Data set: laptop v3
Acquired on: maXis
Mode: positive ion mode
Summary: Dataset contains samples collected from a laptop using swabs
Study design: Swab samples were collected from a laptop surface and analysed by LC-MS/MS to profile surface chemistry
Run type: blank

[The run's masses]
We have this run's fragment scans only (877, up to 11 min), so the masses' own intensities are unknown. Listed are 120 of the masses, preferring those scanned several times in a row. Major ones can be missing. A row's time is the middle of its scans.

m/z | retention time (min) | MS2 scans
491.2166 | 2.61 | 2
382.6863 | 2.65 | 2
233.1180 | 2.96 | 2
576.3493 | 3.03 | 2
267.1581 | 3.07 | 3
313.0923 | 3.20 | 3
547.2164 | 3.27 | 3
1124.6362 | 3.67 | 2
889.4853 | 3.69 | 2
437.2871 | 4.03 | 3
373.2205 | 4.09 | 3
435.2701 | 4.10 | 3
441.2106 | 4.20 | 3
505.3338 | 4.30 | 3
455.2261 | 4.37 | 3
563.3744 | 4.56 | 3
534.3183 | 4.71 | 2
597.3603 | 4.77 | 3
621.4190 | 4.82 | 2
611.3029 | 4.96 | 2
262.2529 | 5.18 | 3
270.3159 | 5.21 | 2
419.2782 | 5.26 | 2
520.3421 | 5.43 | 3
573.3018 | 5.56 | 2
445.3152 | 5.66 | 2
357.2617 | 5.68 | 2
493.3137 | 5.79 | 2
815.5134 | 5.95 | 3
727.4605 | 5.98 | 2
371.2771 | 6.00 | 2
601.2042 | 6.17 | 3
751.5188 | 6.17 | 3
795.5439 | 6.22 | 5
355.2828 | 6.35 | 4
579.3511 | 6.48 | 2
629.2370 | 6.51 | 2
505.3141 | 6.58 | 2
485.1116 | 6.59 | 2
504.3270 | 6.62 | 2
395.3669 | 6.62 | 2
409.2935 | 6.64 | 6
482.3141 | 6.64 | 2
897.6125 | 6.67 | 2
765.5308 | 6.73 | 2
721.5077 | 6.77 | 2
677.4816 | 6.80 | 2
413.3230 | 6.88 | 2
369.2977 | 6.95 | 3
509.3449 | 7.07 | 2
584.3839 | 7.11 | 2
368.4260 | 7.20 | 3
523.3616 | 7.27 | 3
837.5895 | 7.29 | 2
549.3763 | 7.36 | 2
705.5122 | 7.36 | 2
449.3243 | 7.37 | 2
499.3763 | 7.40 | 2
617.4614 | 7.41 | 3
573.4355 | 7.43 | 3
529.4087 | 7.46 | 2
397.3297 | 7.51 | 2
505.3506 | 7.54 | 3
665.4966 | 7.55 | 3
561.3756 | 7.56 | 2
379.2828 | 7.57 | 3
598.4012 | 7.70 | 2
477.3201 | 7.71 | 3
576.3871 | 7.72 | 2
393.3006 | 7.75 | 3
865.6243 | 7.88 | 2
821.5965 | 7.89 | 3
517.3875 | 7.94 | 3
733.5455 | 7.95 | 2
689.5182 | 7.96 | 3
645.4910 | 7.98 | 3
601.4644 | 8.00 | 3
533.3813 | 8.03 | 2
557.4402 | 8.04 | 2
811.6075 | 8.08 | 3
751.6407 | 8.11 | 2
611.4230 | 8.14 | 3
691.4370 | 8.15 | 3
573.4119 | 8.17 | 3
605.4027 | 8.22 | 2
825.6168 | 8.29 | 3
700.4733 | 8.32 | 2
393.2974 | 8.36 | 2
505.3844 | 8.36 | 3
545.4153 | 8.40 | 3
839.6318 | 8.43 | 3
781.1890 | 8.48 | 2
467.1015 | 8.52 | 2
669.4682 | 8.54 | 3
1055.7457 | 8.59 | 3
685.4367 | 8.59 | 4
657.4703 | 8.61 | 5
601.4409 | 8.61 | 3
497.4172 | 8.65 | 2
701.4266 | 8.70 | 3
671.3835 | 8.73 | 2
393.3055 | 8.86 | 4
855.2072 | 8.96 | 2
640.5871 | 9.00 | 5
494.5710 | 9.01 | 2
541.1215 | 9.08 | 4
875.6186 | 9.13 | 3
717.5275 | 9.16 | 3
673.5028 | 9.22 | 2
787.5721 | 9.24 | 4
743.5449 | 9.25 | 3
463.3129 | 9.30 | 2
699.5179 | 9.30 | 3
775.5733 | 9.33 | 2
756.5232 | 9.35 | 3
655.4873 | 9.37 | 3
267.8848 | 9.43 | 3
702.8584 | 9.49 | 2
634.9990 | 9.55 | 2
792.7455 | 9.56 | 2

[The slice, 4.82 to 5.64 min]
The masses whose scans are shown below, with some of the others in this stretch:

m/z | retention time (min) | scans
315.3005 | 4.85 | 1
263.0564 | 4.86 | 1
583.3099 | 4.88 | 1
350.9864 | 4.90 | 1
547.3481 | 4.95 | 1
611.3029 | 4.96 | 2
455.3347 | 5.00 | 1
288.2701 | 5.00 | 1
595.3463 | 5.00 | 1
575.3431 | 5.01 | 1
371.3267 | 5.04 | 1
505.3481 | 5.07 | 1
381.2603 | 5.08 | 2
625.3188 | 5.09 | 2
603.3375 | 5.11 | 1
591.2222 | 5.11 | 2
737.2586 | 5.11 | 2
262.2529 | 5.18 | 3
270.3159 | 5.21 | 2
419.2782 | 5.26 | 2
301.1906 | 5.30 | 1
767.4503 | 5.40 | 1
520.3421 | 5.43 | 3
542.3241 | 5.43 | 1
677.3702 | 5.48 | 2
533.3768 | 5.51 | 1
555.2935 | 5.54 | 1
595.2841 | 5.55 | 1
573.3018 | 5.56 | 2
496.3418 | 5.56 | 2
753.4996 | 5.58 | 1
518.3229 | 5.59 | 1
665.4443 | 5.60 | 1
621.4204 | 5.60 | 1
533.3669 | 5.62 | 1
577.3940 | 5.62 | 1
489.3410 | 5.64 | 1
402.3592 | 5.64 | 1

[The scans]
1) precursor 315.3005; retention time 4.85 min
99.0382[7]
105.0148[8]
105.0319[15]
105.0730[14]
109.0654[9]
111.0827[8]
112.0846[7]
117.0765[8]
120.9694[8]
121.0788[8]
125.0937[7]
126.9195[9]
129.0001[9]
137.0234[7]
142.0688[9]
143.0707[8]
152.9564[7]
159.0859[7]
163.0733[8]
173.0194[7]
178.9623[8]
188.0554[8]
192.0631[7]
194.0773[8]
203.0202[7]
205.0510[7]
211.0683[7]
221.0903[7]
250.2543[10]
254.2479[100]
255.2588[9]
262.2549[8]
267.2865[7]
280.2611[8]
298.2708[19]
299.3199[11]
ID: Ion formula probably C18H39N2O2+. Estimated probability 0.82.
Possible structures for C18H38N2O2 [M+H]+ (probability):
- N-[2-(2-hydroxyethylamino)ethyl]tetradecanamide, CCCCCCCCCCCCCC(=O)NCCNCCO (10%)
- N-[2-(2-aminoethoxy)ethyl]tetradecanamide, CCCCCCCCCCCCCC(=O)NCCOCCN (4%)
- not listed (86%)
Assigned peaks:
- m/z 109.0654 C7H9O+
- m/z 250.2543 C17H32N+
- m/z 254.2479 C16H32NO+

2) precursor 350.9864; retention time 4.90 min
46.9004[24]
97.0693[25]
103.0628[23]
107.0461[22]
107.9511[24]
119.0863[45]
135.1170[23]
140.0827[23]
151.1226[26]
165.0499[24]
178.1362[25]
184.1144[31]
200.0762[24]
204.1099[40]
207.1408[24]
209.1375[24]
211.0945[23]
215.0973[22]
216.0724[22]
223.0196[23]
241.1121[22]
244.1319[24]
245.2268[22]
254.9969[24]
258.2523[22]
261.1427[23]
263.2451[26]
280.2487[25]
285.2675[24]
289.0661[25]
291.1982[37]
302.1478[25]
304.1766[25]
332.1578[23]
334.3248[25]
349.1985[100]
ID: Fragments with one fitting formula: 135.1170 C10H15+, 119.0863 C9H11+. Formula: undetermined. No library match.

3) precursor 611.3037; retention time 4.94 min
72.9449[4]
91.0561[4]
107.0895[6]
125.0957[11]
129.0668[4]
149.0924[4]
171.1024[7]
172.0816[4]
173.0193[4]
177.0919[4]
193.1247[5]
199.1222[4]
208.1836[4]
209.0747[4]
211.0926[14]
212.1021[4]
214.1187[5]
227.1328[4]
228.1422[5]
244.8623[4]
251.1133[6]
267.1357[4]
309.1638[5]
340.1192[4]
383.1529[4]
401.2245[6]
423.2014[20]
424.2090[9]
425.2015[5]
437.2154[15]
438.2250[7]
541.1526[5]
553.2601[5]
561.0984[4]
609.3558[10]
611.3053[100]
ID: Ion formula probably C29H48NaO12+.
Assigned peaks:
- m/z 125.0957 C8H13O+
- m/z 171.1024 C9H15O3+
- m/z 177.0919 C11H13O2+
- m/z 211.0926 C9H16NaO4+
- m/z 251.1133 C10H19O7+
- m/z 267.1357 C16H20NaO2+
- m/z 309.1638 C24H21+
- m/z 553.2601 C26H42NaO11+
- m/z 611.3053 precursor

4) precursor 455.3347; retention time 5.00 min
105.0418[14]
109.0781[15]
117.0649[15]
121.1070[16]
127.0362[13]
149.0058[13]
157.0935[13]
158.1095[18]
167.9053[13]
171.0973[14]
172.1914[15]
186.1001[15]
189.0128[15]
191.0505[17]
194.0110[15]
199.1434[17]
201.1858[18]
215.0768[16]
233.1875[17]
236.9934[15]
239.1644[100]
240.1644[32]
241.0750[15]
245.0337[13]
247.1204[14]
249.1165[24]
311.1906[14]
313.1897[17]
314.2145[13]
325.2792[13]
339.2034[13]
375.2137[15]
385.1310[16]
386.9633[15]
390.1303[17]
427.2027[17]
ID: Fragments with one fitting formula: 117.0649 C4H9N2O2+. Formula: undetermined. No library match.

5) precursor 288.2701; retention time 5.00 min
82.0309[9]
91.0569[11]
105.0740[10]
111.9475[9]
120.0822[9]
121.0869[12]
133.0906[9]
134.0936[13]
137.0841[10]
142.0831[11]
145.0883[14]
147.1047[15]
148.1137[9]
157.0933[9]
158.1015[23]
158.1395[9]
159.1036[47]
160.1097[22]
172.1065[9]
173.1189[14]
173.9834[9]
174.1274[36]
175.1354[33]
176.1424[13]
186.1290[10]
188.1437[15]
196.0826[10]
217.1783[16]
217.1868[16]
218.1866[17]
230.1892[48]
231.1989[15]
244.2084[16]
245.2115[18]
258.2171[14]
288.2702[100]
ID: Fragments with one fitting formula: 174.1274 C12H16N+. Candidate ion formulas, none certain: C20H34N+ 0.43. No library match.

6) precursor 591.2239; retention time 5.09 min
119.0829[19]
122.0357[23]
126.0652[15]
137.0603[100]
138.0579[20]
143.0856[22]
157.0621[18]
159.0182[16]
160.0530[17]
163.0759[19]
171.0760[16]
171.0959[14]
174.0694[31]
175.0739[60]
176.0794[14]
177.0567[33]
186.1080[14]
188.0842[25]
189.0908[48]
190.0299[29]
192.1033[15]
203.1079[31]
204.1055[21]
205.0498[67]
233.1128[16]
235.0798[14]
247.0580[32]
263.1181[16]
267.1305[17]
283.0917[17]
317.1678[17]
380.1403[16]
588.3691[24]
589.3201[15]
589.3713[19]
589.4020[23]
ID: Ion formula probably C31H36NaO10+. A better scan would help confirm this. Estimated probability 0.61.
Assigned peaks:
- m/z 122.0357 C7H6O2+•
- m/z 137.0603 C8H9O2+
- m/z 143.0856 C11H11+
- m/z 157.0621 C9H10NaO+
- m/z 163.0759 C10H11O2+
- m/z 175.0739 C9H12NaO2+
- m/z 188.0842 C12H12O2+•
- m/z 189.0908 C12H13O2+
- m/z 205.0498 C11H9O4+
- m/z 247.0580 C11H12NaO5+
- m/z 380.1403 C24H21NaO3+•

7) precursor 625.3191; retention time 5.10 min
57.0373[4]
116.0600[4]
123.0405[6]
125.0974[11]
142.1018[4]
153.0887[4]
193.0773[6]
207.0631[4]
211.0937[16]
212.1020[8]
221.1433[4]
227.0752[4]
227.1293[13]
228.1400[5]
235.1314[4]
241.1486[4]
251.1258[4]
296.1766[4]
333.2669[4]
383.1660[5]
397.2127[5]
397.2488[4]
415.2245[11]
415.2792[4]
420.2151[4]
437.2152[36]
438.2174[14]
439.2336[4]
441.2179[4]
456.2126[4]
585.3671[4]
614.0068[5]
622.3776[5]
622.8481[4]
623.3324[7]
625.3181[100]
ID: Composition C30H50NaO12+; not identified further. A better scan would help confirm this.

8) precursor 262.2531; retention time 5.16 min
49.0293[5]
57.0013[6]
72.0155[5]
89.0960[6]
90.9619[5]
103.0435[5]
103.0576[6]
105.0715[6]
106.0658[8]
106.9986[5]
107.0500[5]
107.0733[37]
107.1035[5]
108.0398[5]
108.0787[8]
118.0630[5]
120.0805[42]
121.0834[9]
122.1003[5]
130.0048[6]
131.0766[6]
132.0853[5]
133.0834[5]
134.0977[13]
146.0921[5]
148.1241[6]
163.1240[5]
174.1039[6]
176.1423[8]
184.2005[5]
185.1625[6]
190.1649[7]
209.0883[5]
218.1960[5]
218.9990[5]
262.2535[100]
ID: Ion C18H32N+, likely [M+H]+ of C18H31N; structure open.

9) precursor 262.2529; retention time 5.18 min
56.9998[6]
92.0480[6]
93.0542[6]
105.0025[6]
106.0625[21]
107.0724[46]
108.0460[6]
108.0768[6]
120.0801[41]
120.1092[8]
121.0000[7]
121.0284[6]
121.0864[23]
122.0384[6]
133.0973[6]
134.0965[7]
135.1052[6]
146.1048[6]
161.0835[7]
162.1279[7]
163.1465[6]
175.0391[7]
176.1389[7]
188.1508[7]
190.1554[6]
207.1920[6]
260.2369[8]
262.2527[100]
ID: Ion C18H32N+, likely [M+H]+ of C18H31N; structure open.

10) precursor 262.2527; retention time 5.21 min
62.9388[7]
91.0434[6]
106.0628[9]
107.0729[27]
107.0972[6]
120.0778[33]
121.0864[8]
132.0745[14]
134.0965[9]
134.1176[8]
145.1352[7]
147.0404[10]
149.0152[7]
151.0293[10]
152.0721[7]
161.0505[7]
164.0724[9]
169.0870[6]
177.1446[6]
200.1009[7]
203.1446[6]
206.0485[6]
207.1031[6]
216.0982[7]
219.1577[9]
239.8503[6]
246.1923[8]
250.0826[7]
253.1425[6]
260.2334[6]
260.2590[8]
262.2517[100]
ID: Ion formula probably C18H32N+.

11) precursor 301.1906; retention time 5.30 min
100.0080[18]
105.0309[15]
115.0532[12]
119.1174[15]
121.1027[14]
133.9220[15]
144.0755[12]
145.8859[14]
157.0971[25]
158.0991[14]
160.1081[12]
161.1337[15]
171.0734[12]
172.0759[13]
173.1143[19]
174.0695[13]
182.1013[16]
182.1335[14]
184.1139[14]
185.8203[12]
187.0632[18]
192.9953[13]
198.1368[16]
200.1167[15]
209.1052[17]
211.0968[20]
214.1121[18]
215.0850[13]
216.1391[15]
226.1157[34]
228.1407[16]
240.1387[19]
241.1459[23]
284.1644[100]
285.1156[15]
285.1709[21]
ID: Ion C18H25N2O2+, likely [M+H]+ of C18H24N2O2; structure open. Some main peaks are unassigned, so the spectrum may be mixed.

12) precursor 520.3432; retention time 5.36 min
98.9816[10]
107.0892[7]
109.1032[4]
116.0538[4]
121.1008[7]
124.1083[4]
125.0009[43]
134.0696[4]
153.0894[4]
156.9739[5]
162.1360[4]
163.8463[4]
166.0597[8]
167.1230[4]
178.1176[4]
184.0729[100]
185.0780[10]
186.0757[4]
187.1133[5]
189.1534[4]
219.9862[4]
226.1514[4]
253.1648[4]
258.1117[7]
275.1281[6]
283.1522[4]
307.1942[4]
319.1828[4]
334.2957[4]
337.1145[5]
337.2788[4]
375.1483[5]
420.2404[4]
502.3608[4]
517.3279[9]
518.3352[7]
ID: A weak lead: LPC 18:2, C26H50NO7P, [M+H]+. A better scan would help confirm this. Estimated probability 0.52.
Assigned peaks:
- m/z 121.1008 C9H13+
- m/z 184.0729 C5H15NO4P+
- m/z 258.1117 C15H16NO3+
- m/z 275.1281 C16H19O4+
- m/z 334.2957 C18H40NO4+

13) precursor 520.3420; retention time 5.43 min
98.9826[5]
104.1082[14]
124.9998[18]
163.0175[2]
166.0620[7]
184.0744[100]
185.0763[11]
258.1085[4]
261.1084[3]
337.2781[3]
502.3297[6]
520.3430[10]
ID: lysophosphatidylcholine; LPC 18:2; C26H50NO7P; [M+H]+. The chain is known only by its carbons and double bonds.
Assigned peaks:
- m/z 124.9998 C2H6O4P+
- m/z 166.0620 C5H13NO3P+
- m/z 502.3297 C26H49NO6P+
- m/z 520.3430 precursor

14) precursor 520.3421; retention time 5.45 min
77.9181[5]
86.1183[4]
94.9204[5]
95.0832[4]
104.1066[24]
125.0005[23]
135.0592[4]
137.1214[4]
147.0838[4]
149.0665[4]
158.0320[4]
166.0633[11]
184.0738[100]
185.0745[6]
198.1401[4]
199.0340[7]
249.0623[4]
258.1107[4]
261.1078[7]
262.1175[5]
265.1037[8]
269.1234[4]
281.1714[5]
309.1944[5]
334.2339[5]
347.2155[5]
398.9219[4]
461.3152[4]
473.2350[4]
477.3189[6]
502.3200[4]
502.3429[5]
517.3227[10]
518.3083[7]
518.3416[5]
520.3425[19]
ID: lysophosphatidylcholine; LPC 18:2; C26H50NO7P; [M+H]+. Double-bond position and branching are not determined.
Assigned peaks:
- m/z 104.1066 C5H14NO+
- m/z 125.0005 C2H6O4P+
- m/z 166.0633 C5H13NO3P+
- m/z 184.0738 C5H15NO4P+
- m/z 520.3425 precursor

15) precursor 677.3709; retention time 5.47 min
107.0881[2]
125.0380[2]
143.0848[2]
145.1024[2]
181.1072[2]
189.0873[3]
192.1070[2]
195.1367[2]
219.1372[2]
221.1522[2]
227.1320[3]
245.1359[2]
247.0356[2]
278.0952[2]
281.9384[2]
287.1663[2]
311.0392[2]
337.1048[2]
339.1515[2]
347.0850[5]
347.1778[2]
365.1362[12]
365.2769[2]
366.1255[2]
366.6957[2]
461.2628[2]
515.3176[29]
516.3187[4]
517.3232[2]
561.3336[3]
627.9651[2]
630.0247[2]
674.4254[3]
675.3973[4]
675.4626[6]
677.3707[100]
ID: Ion formula probably C31H58NaO14+. A better scan would help confirm this. Estimated probability 0.77.
Assigned peaks:
- m/z 143.0848 C11H11+
- m/z 181.1072 C7H17O5+
- m/z 189.0873 C10H14NaO2+
- m/z 219.1372 C14H19O2+
- m/z 245.1359 C10H22NaO5+
- m/z 515.3176 C25H48NaO9+
- m/z 677.3707 precursor

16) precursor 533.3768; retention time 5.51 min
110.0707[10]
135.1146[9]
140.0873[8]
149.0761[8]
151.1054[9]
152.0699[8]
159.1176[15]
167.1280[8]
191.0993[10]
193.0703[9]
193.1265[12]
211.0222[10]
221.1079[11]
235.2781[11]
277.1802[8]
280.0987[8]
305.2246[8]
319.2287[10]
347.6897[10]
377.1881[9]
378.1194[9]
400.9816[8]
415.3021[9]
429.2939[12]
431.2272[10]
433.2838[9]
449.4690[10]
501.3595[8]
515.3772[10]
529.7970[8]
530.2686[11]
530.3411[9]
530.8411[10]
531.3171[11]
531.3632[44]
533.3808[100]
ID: Fragments with one fitting formula: 159.1176 C12H15+, 110.0707 C5H8N3+. Formula: undetermined. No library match.

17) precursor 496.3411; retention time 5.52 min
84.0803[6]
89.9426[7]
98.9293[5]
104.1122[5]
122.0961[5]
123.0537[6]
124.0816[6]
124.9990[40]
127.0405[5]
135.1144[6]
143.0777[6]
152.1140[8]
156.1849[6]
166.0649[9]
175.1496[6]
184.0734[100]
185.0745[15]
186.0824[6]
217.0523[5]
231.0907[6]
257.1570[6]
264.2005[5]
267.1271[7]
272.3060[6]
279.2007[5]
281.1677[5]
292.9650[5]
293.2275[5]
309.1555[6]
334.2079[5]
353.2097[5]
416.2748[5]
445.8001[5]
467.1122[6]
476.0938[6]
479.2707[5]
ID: Composition C24H51NO7P+; not identified further. Estimated probability 0.98.
Assigned peaks:
- m/z 84.0803 C5H10N+
- m/z 122.0961 C8H12N+
- m/z 124.9990 C2H6O4P+
- m/z 166.0649 C12H8N+
- m/z 184.0734 C5H15NO4P+
- m/z 353.2097 C16H34O6P+
- m/z 416.2748 C18H43NO7P+

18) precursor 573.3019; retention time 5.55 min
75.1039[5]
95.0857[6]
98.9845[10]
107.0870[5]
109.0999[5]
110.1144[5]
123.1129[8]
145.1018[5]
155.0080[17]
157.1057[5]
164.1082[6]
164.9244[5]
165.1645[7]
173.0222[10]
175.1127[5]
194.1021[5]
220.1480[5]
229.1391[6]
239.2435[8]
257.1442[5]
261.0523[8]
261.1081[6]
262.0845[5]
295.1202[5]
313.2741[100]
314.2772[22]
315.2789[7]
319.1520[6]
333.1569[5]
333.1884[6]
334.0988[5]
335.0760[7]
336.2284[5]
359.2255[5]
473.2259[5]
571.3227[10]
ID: Probably LPI 16:0, C25H49O12P, as [M+H]+. Estimated probability 0.70.
Assigned peaks:
- m/z 95.0857 C7H11+
- m/z 98.9845 H4O4P+
- m/z 145.1018 C11H13+
- m/z 165.1645 C12H21+
- m/z 175.1127 C12H15O+
- m/z 261.0523 C10H14O6P+
- m/z 261.1081 C8H22O7P+
- m/z 313.2741 C19H37O3+
- m/z 319.1520 C11H28O8P+

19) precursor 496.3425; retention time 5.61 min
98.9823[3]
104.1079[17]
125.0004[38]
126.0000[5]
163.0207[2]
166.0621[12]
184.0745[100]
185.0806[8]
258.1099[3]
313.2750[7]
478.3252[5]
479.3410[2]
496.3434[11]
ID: Fragments are those of a lysophosphatidylcholine. Mass fits LPC 16:0, C24H50NO7P, as [M+H]+. Branching and the place of the chain on the backbone are not determined.
Assigned peaks:
- m/z 104.1079 C5H14NO+
- m/z 125.0004 C2H6O4P+
- m/z 166.0621 C5H13NO3P+
- m/z 313.2750 C19H37O3+
- m/z 496.3434 precursor

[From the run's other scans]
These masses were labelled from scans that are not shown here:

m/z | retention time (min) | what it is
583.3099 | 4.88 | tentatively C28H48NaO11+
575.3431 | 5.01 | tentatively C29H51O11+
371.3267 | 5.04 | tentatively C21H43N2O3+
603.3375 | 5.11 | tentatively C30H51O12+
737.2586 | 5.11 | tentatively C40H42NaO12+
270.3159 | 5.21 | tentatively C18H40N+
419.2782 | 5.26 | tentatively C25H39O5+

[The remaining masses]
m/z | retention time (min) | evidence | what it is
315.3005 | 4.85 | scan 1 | tentatively C18H39N2O2+
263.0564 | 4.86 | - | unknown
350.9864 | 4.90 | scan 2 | unknown
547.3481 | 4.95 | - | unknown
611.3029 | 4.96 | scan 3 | tentatively C29H48NaO12+
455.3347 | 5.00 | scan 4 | unknown
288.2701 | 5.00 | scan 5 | unknown
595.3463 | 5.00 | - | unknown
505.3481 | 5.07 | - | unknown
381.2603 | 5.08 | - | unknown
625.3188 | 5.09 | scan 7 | probably C30H50NaO12+
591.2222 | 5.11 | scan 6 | tentatively C31H36NaO10+
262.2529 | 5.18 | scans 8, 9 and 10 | probably C18H31N [M+H]+
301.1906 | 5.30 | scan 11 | probably C18H24N2O2 [M+H]+ (the spectrum may be mixed)
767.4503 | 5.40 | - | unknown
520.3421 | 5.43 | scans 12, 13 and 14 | LPC 18:2, C26H50NO7P [M+H]+
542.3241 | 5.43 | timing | probably [M+Na]+ of the molecule that gives 520.3421 (LPC 18:2)
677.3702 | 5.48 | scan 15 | tentatively C31H58NaO14+
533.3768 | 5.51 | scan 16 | unknown
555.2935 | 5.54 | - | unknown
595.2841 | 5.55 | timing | probably [M+Na]+ of the molecule that gives 573.3018 (likely LPI 16:0)
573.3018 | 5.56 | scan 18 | likely LPI 16:0, C25H49O12P [M+H]+
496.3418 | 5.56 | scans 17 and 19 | LPC 16:0, C24H50NO7P [M+H]+
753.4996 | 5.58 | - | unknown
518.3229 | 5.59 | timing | probably [M+Na]+ of the molecule that gives 496.3418 (LPC 16:0)
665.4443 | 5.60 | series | likely a PEG-type polymer or detergent, in a series with steps of C2H4O
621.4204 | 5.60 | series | likely a PEG-type polymer or detergent, in a series with steps of C2H4O
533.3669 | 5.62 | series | likely a PEG-type polymer or detergent, in a series with steps of C2H4O
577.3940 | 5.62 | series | likely a PEG-type polymer or detergent, in a series with steps of C2H4O
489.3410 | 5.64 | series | likely a PEG-type polymer or detergent, in a series with steps of C2H4O
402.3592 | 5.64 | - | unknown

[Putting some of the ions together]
- At 5.43 min, 2 masses probably come from one molecule, LPC 18:2 (C26H50NO7P): 520.3421 [M+H]+ and 542.3241 [M+Na]+.
- At 5.56 min, 2 masses probably come from one molecule, likely LPI 16:0 (C25H49O12P): 573.3018 [M+H]+ and 595.2841 [M+Na]+.
- At 5.56 min, 2 masses probably come from one molecule, LPC 16:0 (C24H50NO7P): 496.3418 [M+H]+ and 518.3229 [M+Na]+.